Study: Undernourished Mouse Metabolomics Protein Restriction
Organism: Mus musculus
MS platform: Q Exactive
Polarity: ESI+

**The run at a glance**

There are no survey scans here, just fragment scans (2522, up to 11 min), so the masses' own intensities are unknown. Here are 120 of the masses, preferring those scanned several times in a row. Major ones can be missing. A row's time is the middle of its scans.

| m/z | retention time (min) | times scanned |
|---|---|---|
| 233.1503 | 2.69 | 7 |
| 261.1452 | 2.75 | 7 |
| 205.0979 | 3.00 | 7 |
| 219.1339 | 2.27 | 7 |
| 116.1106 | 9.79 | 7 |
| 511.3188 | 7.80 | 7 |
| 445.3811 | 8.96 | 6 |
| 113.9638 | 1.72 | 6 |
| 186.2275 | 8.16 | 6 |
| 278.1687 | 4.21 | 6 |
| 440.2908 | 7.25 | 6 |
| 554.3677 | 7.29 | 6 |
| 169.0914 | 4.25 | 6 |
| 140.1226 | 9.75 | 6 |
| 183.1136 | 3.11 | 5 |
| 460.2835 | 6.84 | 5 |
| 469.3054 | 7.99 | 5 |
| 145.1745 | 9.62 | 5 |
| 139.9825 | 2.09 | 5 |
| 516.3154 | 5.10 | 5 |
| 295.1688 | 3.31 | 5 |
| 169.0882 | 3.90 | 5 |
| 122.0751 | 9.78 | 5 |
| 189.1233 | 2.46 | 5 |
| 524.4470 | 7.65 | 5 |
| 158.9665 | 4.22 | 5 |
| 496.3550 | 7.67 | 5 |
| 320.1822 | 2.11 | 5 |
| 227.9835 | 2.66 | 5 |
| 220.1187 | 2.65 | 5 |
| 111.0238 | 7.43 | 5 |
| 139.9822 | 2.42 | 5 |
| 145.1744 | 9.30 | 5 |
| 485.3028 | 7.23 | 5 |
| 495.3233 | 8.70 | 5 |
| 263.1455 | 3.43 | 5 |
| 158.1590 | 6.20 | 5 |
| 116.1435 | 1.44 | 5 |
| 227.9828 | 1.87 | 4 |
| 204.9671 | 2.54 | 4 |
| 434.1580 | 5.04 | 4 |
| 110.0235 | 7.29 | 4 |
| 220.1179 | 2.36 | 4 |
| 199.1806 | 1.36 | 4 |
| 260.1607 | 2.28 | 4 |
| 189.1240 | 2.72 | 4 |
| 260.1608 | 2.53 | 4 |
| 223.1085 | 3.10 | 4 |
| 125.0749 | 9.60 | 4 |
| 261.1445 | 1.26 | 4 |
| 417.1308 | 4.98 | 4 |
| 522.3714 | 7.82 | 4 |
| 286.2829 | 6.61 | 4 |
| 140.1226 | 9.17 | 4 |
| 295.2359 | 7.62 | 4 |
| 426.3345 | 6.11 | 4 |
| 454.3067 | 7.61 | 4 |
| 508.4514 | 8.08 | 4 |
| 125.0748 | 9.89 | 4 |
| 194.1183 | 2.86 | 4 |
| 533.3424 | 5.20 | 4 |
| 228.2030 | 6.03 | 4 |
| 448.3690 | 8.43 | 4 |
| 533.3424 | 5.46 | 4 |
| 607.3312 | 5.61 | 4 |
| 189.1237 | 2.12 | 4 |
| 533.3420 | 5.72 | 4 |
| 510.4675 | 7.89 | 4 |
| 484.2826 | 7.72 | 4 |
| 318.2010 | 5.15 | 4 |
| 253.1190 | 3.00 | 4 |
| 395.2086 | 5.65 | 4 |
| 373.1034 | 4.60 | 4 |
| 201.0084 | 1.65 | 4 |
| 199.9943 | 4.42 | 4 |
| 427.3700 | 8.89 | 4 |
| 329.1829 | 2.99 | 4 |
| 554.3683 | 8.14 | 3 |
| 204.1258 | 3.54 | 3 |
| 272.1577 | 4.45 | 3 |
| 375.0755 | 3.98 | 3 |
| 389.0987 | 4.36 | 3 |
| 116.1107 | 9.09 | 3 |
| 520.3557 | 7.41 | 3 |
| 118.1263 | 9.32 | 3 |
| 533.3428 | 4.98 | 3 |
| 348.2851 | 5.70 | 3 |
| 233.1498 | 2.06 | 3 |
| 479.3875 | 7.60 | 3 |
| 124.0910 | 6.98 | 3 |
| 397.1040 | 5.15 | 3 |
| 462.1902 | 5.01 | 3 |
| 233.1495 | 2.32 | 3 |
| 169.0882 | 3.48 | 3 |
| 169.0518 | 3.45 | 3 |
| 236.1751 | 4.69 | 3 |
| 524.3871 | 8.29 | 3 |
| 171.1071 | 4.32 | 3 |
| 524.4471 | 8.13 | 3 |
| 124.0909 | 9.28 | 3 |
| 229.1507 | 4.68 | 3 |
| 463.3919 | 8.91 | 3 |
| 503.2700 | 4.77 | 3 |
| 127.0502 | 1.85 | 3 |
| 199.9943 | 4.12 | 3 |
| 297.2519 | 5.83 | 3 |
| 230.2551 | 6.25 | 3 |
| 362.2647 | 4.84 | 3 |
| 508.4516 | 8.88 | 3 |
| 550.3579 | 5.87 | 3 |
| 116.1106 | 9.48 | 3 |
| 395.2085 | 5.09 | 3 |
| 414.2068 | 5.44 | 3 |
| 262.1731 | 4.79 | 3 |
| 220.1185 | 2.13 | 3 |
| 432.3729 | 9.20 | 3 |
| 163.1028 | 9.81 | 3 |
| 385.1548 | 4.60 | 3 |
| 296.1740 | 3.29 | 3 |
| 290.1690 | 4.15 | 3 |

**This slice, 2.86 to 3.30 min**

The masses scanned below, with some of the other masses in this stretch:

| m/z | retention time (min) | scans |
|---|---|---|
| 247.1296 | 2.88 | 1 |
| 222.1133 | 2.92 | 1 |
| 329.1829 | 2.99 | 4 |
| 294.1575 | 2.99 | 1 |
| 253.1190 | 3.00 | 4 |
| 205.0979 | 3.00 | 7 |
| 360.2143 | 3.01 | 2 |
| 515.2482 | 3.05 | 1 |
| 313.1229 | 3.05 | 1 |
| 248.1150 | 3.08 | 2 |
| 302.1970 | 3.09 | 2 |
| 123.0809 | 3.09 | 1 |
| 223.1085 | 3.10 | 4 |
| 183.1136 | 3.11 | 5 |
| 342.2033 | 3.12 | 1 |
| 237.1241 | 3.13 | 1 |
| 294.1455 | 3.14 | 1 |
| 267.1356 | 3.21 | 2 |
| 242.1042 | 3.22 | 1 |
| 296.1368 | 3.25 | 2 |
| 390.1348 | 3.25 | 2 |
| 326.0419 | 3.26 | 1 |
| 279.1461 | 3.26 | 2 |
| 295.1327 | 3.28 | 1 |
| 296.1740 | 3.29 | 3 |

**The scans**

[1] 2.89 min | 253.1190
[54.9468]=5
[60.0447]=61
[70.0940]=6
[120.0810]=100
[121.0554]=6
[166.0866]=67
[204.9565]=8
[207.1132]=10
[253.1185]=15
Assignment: [M+H]+ of C12H16N2O4: Ser-phe, NC(CO)C(=O)NC(Cc1ccccc1)C(=O)O, or an isomer much like it. Class: Carboxylic acids and derivatives.
Fragment ions: 60.0447 = C2H6NO+ (loss of C10H11NO3); 120.0810 = C8H10N+ (loss of C4H7NO4); 166.0866 = C9H12NO2+ (loss of C3H5NO2); 207.1132 = C11H15N2O2+ (loss of CH2O2); 253.1185 = C12H17N2O4+ precursor

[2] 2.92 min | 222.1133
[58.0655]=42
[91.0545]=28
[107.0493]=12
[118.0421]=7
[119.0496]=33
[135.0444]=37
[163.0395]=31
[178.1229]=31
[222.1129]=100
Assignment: The ion is C12H16NO3+.
Fragment ions: 58.0655 = C3H8N+ (loss of C9H8O3); 91.0545 = C7H7+ (loss of C5H9NO3); 107.0493 = C7H7O+ (loss of C5H9NO2); 118.0421 = C8H6O+•; 119.0496 = C8H7O+ (loss of C4H9NO2); 135.0444 = C8H7O2+ (loss of C4H9NO); 163.0395 = C9H7O3+ (loss of C3H9N); 178.1229 = C11H16NO+ (loss of CO2); 222.1129 = C12H16NO3+ precursor

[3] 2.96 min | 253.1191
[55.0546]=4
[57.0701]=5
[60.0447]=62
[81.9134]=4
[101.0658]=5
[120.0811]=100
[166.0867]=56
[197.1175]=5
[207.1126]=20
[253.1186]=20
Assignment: [M+H]+ of C12H16N2O4: Ser-phe, NC(CO)C(=O)NC(Cc1ccccc1)C(=O)O, or an isomer much like it.
Fragment ions: 57.0701 = C4H9+ (loss of C8H8N2O4); 60.0447 = C2H6NO+ (loss of C10H11NO3); 120.0811 = C8H10N+ (loss of C4H7NO4); 166.0867 = C9H12NO2+ (loss of C3H5NO2); 197.1175 = C11H17O3+ (loss of CN2O); 207.1126 = C11H15N2O2+ (loss of CH2O2); 253.1186 = C12H17N2O4+ precursor

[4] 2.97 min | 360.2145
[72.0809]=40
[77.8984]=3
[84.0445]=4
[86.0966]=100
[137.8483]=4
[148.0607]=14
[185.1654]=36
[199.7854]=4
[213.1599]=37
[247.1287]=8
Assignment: Likely formula C16H29N3O6 ([M+H]+, ion C16H30N3O6+).
Chance of each structure for C16H29N3O6 [M+H]+: 48% Ile-Val-Glu, CCC(C)C(N)C(=O)NC(C(=O)NC(CCC(=O)O)C(=O)O)C(C)C; 6% Leu-Val-Glu, CC(C)CC(N)C(=O)NC(C(=O)NC(CCC(=O)O)C(=O)O)C(C)C; 4% Val-Ile-Glu, CCC(C)C(NC(=O)C(N)C(C)C)C(=O)NC(CCC(=O)O)C(=O)O; 42% not listed
Fragment ions: 72.0809 = C4H10N+; 86.0966 = C5H12N+; 148.0607 = C5H10NO4+; 185.1654 = C10H21N2O+ (loss of C6H9NO5); 213.1599 = C11H21N2O2+ (loss of C5H9NO4); 247.1287 = C10H19N2O5+ (loss of C6H11NO)

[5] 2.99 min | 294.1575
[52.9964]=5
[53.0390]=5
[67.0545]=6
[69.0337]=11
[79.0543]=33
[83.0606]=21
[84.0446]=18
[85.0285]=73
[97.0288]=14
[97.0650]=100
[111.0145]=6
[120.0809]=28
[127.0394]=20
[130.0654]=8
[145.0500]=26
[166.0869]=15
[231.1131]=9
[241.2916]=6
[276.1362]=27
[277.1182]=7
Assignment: The ion is C12H24NO7+.
Fragment ions: 53.0390 = C4H5+; 67.0545 = C5H7+; 69.0337 = C4H5O+; 79.0543 = C6H7+; 85.0285 = C4H5O2+; 97.0288 = C5H5O2+; 97.0650 = C6H9O+ (loss of C6H15NO6); 127.0394 = C6H7O3+; 145.0500 = C6H9O4+ (loss of C6H15NO3); 166.0869 = C9H12NO2+

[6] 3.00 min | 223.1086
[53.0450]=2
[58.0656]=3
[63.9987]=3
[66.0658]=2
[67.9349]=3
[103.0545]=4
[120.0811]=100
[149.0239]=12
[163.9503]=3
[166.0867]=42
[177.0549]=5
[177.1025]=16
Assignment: [M+H]+ of C11H14N2O3: Glycyl-phenylalanine, NCC(=O)NC(Cc1ccccc1)C(=O)O, or an isomer much like it. Class: Carboxylic acids and derivatives.
Fragment ions: 103.0545 = C8H7+ (loss of C3H8N2O3); 120.0811 = C8H10N+ (loss of C3H5NO3); 149.0239 = C8H5O3+ (loss of C3H10N2); 166.0867 = C9H12NO2+ (loss of C2H3NO); 177.0549 = C10H9O3+ (loss of CH6N2); 177.1025 = C10H13N2O+ (loss of CH2O2)

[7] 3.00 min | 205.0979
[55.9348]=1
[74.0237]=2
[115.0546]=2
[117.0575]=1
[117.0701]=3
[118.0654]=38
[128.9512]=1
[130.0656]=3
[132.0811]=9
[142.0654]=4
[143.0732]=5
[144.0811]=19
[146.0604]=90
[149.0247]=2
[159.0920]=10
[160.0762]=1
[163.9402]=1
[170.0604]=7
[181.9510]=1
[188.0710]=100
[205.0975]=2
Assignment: [M+H]+, C11H12N2O2, NC(Cc1c[nH]c2ccccc12)C(=O)O, Tryptophan [level 2].
Fragment ions: 74.0237 = C2H4NO2+ (loss of C9H9N); 115.0546 = C9H7+ (loss of C2H6N2O2); 117.0701 = C9H9+ (loss of C2H4N2O2); 118.0654 = C8H8N+ (*c1c[nH]c2ccccc12); 130.0656 = C9H8N+ indolylmethyl (quinolinium); 132.0811 = C9H10N+ (*Cc1c[nH]c2ccccc12); 142.0654 = C10H8N+ (loss of CH5NO2); 144.0811 = C10H10N+ (loss of CH3NO2); 146.0604 = C9H8NO+ (loss of C2H5NO); 159.0920 = C10H11N2+ tryptophan immonium; 160.0762 = C10H10NO+ (loss of CH3NO); 170.0604 = C11H8NO+ (loss of H2O + NH3); 188.0710 = C11H10NO2+ (loss of NH3); 205.0975 = C11H13N2O2+ precursor

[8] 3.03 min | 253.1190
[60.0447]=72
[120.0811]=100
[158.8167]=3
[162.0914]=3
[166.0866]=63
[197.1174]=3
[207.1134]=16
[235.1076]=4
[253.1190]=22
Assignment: [M+H]+ of C12H16N2O4. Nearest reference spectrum Ser-phe, NC(CO)C(=O)NC(Cc1ccccc1)C(=O)O; the fit is partial, so an isomer is as likely.
Fragment ions: 60.0447 = C2H6NO+ (loss of C10H11NO3); 120.0811 = C8H10N+ (loss of C4H7NO4); 162.0914 = C10H12NO+ (loss of C2H5NO3); 166.0866 = C9H12NO2+ (loss of C3H5NO2); 207.1134 = C11H15N2O2+ (loss of CH2O2); 235.1076 = C12H15N2O3+ (loss of H2O); 253.1190 = C12H17N2O4+ precursor

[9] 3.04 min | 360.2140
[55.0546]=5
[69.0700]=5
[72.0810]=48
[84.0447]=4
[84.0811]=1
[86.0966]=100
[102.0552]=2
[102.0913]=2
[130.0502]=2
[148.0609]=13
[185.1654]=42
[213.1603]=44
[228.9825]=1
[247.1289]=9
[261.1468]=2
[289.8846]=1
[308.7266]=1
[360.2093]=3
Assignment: Likely formula C16H29N3O6 ([M+H]+, ion C16H30N3O6+).
Chance of each structure for C16H29N3O6 [M+H]+: 48% Ile-Val-Glu, CCC(C)C(N)C(=O)NC(C(=O)NC(CCC(=O)O)C(=O)O)C(C)C; 6% Leu-Val-Glu, CC(C)CC(N)C(=O)NC(C(=O)NC(CCC(=O)O)C(=O)O)C(C)C; 4% Val-Ile-Glu, CCC(C)C(NC(=O)C(N)C(C)C)C(=O)NC(CCC(=O)O)C(=O)O; 42% not listed
Fragment ions: 55.0546 = C4H7+; 69.0700 = C5H9+; 72.0810 = C4H10N+; 86.0966 = C5H12N+; 148.0609 = C5H10NO4+; 185.1654 = C10H21N2O+ (loss of C6H9NO5); 213.1603 = C11H21N2O2+ (loss of C5H9NO4); 247.1289 = C10H19N2O5+ (loss of C6H11NO); 360.2093 = C16H30N3O6+ precursor

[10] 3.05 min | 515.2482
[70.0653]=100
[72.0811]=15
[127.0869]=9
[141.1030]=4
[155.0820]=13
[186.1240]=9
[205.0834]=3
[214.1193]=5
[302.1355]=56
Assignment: Likely formula C21H34N6O9 ([M+H]+, ion C21H35N6O9+). Class: Carboxylic acids and derivatives.
Chance of each structure for C21H34N6O9 [M+H]+: 21% CC(C)C(NC(=O)C(N)CC(N)=O)C(=O)N1CCCC1C(=O)NCC(=O)NC(CCC(=O)O)C(=O)O (in silico); 79% not listed
Fragment ions: 70.0653 = C4H8N+; 72.0811 = C4H10N+; 127.0869 = C6H11N2O+; 155.0820 = C7H11N2O2+; 186.1240 = C8H16N3O2+; 214.1193 = C9H16N3O3+; 302.1355 = C12H20N3O6+

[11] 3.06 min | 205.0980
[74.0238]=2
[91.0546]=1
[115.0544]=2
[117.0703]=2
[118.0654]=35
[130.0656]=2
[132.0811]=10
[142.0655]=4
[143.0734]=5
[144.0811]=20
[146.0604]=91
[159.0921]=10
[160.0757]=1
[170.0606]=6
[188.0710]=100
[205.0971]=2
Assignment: Tryptophan, C11H12N2O2, [M+H]+, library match (level 2). SMILES NC(Cc1c[nH]c2ccccc12)C(=O)O.
Fragment ions: 74.0238 = C2H4NO2+ (loss of C9H9N); 91.0546 = C7H7+ (loss of C4H6N2O2); 115.0544 = C9H7+ (loss of C2H6N2O2); 117.0703 = C9H9+ (loss of C2H4N2O2); 118.0654 = C8H8N+ (*c1c[nH]c2ccccc12); 130.0656 = C9H8N+ indolylmethyl (quinolinium); 132.0811 = C9H10N+ (*Cc1c[nH]c2ccccc12); 142.0655 = C10H8N+ (loss of CH5NO2); 144.0811 = C10H10N+ (loss of CH3NO2); 146.0604 = C9H8NO+ (loss of C2H5NO); 159.0921 = C10H11N2+ tryptophan immonium; 160.0757 = C10H10NO+ (loss of CH3NO); 170.0606 = C11H8NO+ (loss of H2O + NH3); 188.0710 = C11H10NO2+ (loss of NH3); 205.0971 = C11H13N2O2+ precursor

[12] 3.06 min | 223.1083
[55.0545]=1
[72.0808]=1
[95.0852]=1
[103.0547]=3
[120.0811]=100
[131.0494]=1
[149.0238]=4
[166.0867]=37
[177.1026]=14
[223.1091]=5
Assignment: [M+H]+ of C11H14N2O3: Glycyl-phenylalanine, NCC(=O)NC(Cc1ccccc1)C(=O)O, or an isomer much like it. Class: Carboxylic acids and derivatives.
Fragment ions: 120.0811 = C8H10N+ (loss of C3H5NO3); 149.0238 = C8H5O3+ (loss of C3H10N2); 166.0867 = C9H12NO2+ (loss of C2H3NO); 177.1026 = C10H13N2O+ (loss of CH2O2); 223.1091 = C11H15N2O3+ precursor

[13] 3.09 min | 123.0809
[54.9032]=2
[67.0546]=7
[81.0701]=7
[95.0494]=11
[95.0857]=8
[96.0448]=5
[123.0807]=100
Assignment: Likely formula C8H10O ([M+H]+, ion C8H11O+).
Chance of each structure for C8H10O [M+H]+: 33% 4-Ethylphenol, CCc1ccc(O)cc1; 5% 2-Ethylphenol, CCc1ccccc1O; 5% 3-Ethylphenol, CCc1cccc(O)c1; 57% not listed
Fragment ions: 67.0546 = C5H7+ (loss of C3H4O); 81.0701 = C6H9+ (loss of C2H2O); 95.0494 = C6H7O+ (loss of C2H4); 95.0857 = C7H11+ (loss of CO); 123.0807 = C8H11O+ precursor

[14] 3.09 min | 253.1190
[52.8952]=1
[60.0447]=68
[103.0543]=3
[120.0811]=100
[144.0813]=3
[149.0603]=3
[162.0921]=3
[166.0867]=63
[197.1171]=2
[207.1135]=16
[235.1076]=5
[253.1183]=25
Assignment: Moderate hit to Ser-phe, NC(CO)C(=O)NC(Cc1ccccc1)C(=O)O; C12H16N2O4 as [M+H]+. The formula is firmer than the structure.
Fragment ions: 60.0447 = C2H6NO+ (loss of C10H11NO3); 120.0811 = C8H10N+ (loss of C4H7NO4); 144.0813 = C10H10N+ (loss of C2H7NO4); 149.0603 = C9H9O2+ (loss of C3H8N2O2); 162.0921 = C10H12NO+ (loss of C2H5NO3); 166.0867 = C9H12NO2+ (loss of C3H5NO2); 207.1135 = C11H15N2O2+ (loss of CH2O2); 235.1076 = C12H15N2O3+ (loss of H2O); 253.1183 = C12H17N2O4+ precursor

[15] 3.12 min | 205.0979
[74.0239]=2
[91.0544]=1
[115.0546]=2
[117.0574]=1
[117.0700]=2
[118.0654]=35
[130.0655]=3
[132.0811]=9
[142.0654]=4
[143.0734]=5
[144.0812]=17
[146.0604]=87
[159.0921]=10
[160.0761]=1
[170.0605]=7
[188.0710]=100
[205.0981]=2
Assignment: Level 2: Tryptophan | C11H12N2O2 | [M+H]+ | NC(Cc1c[nH]c2ccccc12)C(=O)O.
Fragment ions: 74.0239 = C2H4NO2+ (loss of C9H9N); 91.0544 = C7H7+ (loss of C4H6N2O2); 115.0546 = C9H7+ (loss of C2H6N2O2); 117.0700 = C9H9+ (loss of C2H4N2O2); 118.0654 = C8H8N+ (*c1c[nH]c2ccccc12); 130.0655 = C9H8N+ indolylmethyl (quinolinium); 132.0811 = C9H10N+ (*Cc1c[nH]c2ccccc12); 142.0654 = C10H8N+ (loss of CH5NO2); 144.0812 = C10H10N+ (loss of CH3NO2); 146.0604 = C9H8NO+ (loss of C2H5NO); 159.0921 = C10H11N2+ tryptophan immonium; 160.0761 = C10H10NO+ (loss of CH3NO); 170.0605 = C11H8NO+ (loss of H2O + NH3); 188.0710 = C11H10NO2+ (loss of NH3); 205.0981 = C11H13N2O2+ precursor

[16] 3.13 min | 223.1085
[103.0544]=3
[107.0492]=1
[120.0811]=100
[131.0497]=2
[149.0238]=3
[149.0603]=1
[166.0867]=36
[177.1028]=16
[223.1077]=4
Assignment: [M+H]+ of Glycyl-L-phenylalanine (C11H14N2O3); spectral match. NCC(=O)NC(Cc1ccccc1)C(=O)O.
Fragment ions: 103.0544 = C8H7+ (loss of C3H8N2O3); 120.0811 = C8H10N+ phenylalanine immonium; 131.0497 = C9H7O+ (loss of C2H8N2O2); 149.0603 = C9H9O2+ (*C(Cc1ccccc1)C(=O)O); 166.0867 = C9H12NO2+ (*NC(Cc1ccccc1)C(=O)O); 177.1028 = C10H13N2O+ (loss of CH2O2); 223.1077 = C11H15N2O3+ precursor

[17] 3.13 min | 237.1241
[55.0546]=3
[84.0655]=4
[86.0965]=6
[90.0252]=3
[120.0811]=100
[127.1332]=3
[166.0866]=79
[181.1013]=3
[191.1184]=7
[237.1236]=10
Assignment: Likely formula C12H16N2O3 ([M+H]+, ion C12H17N2O3+). Class: Carboxylic acids and derivatives.
Chance of each structure for C12H16N2O3 [M+H]+: 31% Ala-phe, CC(N)C(=O)NC(Cc1ccccc1)C(=O)O; 69% not listed
Fragment ions: 86.0965 = C5H12N+ (loss of C7H5NO3); 120.0811 = C8H10N+ (loss of C4H7NO3); 166.0866 = C9H12NO2+ (loss of C3H5NO); 191.1184 = C11H15N2O+ (loss of CH2O2); 237.1236 = C12H17N2O3+ precursor

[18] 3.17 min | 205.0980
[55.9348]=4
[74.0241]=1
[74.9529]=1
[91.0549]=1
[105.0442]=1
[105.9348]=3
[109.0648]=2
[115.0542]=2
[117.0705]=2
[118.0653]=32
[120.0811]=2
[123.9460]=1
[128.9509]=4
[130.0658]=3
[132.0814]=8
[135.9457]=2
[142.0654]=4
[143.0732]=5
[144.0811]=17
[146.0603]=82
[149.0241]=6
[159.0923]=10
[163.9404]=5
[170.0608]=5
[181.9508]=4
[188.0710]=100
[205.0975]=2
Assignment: Tryptophan, C11H12N2O2, [M+H]+, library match (level 2). SMILES NC(Cc1c[nH]c2ccccc12)C(=O)O.
Fragment ions: 74.0241 = C2H4NO2+ (loss of C9H9N); 91.0549 = C7H7+ (loss of C4H6N2O2); 115.0542 = C9H7+ (loss of C2H6N2O2); 118.0653 = C8H8N+ (*c1c[nH]c2ccccc12); 130.0658 = C9H8N+ indolylmethyl (quinolinium); 132.0814 = C9H10N+ (*Cc1c[nH]c2ccccc12); 142.0654 = C10H8N+ (loss of CH5NO2); 144.0811 = C10H10N+ (loss of CH3NO2); 146.0603 = C9H8NO+ (loss of C2H5NO); 159.0923 = C10H11N2+ tryptophan immonium; 170.0608 = C11H8NO+ (loss of H2O + NH3); 188.0710 = C11H10NO2+ (loss of NH3); 205.0975 = C11H13N2O2+ precursor

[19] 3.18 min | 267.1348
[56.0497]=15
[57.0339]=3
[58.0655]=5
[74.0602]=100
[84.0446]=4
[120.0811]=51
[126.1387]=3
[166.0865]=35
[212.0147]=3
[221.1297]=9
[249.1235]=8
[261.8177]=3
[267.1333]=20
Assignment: [M+H]+ of H-Thr-Phe-OH (C13H18N2O4); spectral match. OC(=O)C(Cc1ccccc1)NC(=O)C(N)C(C)O.
Fragment ions: 56.0497 = C3H6N+; 57.0339 = C3H5O+; 58.0655 = C3H8N+; 74.0602 = C3H8NO+ (loss of C10H11NO3); 84.0446 = C4H6NO+ (loss of C9H13NO3); 120.0811 = C8H10N+ phenylalanine immonium; 166.0865 = C9H12NO2+ (*NC(Cc1ccccc1)C(=O)O); 221.1297 = C12H17N2O2+ (loss of CH2O2); 249.1235 = C13H17N2O3+ (loss of H2O); 267.1333 = C13H19N2O4+ precursor

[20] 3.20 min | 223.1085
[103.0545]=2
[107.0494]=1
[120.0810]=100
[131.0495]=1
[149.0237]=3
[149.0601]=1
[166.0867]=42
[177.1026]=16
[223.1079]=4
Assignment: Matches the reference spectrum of Glycyl-L-phenylalanine. Formula C11H14N2O3, ion [M+H]+, structure NCC(=O)NC(Cc1ccccc1)C(=O)O.
Fragment ions: 103.0545 = C8H7+ (loss of C3H8N2O3); 120.0810 = C8H10N+ phenylalanine immonium; 131.0495 = C9H7O+ (loss of C2H8N2O2); 149.0601 = C9H9O2+ (*C(Cc1ccccc1)C(=O)O); 166.0867 = C9H12NO2+ (*NC(Cc1ccccc1)C(=O)O); 177.1026 = C10H13N2O+ (loss of CH2O2); 223.1079 = C11H15N2O3+ precursor

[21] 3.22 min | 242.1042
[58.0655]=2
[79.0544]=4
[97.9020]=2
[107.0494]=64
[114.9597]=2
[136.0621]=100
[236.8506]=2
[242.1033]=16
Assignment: Likely formula C12H11N5O ([M+H]+, ion C12H12N5O+). Class: Imidazopyrimidines.
Fragment ions: 107.0494 = C7H7O+ (loss of C5H5N5); 136.0621 = C5H6N5+ (loss of C7H6O); 242.1033 = C12H12N5O+ precursor

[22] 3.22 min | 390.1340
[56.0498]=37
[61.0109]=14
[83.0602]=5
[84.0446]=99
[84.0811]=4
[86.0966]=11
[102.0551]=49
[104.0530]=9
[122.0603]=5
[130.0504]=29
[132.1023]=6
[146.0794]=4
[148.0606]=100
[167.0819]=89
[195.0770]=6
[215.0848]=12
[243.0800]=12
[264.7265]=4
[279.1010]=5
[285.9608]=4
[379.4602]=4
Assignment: The ion is C15H24N3O7S+. Class: Polypeptides.
Chance of each structure: 24% Glu-Met-Glu, CSCCC(NC(=O)C(N)CCC(=O)O)C(=O)NC(CCC(=O)O)C(=O)O as [M+H-H2O]+; 13% CSCCC(NC(=O)C1CCC(=O)N1)C(=O)NC(CCC(=O)O)C(=O)O as [M+H]+ (in silico); 63% not listed
Fragment ions: 56.0498 = C3H6N+; 61.0109 = C2H5S+; 83.0602 = C4H7N2+; 84.0446 = C4H6NO+; 86.0966 = C5H12N+; 102.0551 = C4H8NO2+; 104.0530 = C4H10NS+; 122.0603 = C7H8NO+; 130.0504 = C5H8NO3+; 132.1023 = C6H14NO2+; 148.0606 = C5H10NO4+; 167.0819 = C8H11N2O2+; 195.0770 = C9H11N2O3+ (loss of C6H13NO4S); 215.0848 = C9H15N2O2S+ (loss of C6H9NO5); 243.0800 = C10H15N2O3S+ (loss of C5H9NO4); 279.1010 = C10H19N2O5S+ (loss of C5H5NO2)

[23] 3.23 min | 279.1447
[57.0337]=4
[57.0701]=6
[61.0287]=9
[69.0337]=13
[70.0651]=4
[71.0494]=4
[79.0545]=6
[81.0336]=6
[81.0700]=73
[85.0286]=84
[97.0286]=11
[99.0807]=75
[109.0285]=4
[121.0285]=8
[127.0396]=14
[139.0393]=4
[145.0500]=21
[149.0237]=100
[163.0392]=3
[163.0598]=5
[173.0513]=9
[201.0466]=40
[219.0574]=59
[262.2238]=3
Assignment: Likely formula C12H22O7 ([M+H]+, ion C12H23O7+). Class: Organooxygen compounds.
Chance of each structure for C12H22O7 [M+H]+: 14% OCC1OC(OC2CCC(O)CC2)C(O)C(O)C1O; 9% OCC1OC(OC2CCCCC2O)C(O)C(O)C1O (in silico); 77% not listed
Fragment ions: 57.0701 = C4H9+; 61.0287 = C2H5O2+; 69.0337 = C4H5O+; 79.0545 = C6H7+; 81.0336 = C5H5O+; 81.0700 = C6H9+ (loss of C6H14O7); 85.0286 = C4H5O2+ (loss of C8H18O5); 97.0286 = C5H5O2+; 99.0807 = C6H11O+ (loss of C6H12O6); 109.0285 = C6H5O2+; 121.0285 = C7H5O2+; 127.0396 = C6H7O3+; 145.0500 = C6H9O4+ (loss of C6H14O3); 149.0237 = C8H5O3+; 163.0598 = C6H11O5+ (loss of C6H12O2)

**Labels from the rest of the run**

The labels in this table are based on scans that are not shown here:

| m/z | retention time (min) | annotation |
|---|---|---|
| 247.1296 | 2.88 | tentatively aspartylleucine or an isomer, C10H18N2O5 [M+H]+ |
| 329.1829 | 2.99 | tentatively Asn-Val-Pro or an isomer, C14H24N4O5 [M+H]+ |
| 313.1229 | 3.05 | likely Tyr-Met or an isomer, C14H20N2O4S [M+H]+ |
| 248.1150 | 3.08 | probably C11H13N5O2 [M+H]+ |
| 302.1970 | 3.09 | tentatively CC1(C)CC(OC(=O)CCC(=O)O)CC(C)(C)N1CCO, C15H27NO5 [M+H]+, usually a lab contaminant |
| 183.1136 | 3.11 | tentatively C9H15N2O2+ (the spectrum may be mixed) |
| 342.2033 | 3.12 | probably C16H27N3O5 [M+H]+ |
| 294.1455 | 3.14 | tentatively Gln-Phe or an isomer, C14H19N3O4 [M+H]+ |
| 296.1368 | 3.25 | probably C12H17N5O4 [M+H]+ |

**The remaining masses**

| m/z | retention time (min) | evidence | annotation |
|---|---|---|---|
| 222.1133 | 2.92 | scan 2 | C12H16NO3+ |
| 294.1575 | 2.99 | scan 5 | C12H24NO7+ |
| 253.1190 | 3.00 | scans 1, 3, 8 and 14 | Ser-phe or an isomer, C12H16N2O4 [M+H]+ |
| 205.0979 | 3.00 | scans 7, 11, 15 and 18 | putatively Tryptophan, C11H12N2O2 [M+H]+ |
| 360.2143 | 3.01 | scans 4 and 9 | probably C16H29N3O6 [M+H]+ |
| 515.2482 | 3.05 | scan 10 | probably C21H34N6O9 [M+H]+ |
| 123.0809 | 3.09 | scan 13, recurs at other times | probably C8H10O [M+H]+ (perhaps background, or a peak's tail) |
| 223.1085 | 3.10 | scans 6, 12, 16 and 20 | Glycyl-phenylalanine or an isomer, C11H14N2O3 [M+H]+ |
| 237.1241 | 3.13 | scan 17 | probably C12H16N2O3 [M+H]+ |
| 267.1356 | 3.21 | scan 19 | putatively H-Thr-Phe-OH, C13H18N2O4 [M+H]+ |
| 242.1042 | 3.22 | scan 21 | probably C12H11N5O [M+H]+ |
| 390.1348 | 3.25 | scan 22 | C15H24N3O7S+ |
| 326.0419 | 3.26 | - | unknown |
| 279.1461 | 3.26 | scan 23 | probably C12H22O7 [M+H]+ |
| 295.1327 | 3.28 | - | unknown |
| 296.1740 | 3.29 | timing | probably [M+NH4]+ of the molecule that gives 279.1461 (C12H22O7) |

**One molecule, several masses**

- At 3.26 min, 2 masses probably come from one molecule, C12H22O7: 279.1461 [M+H]+ and 296.1740 [M+NH4]+.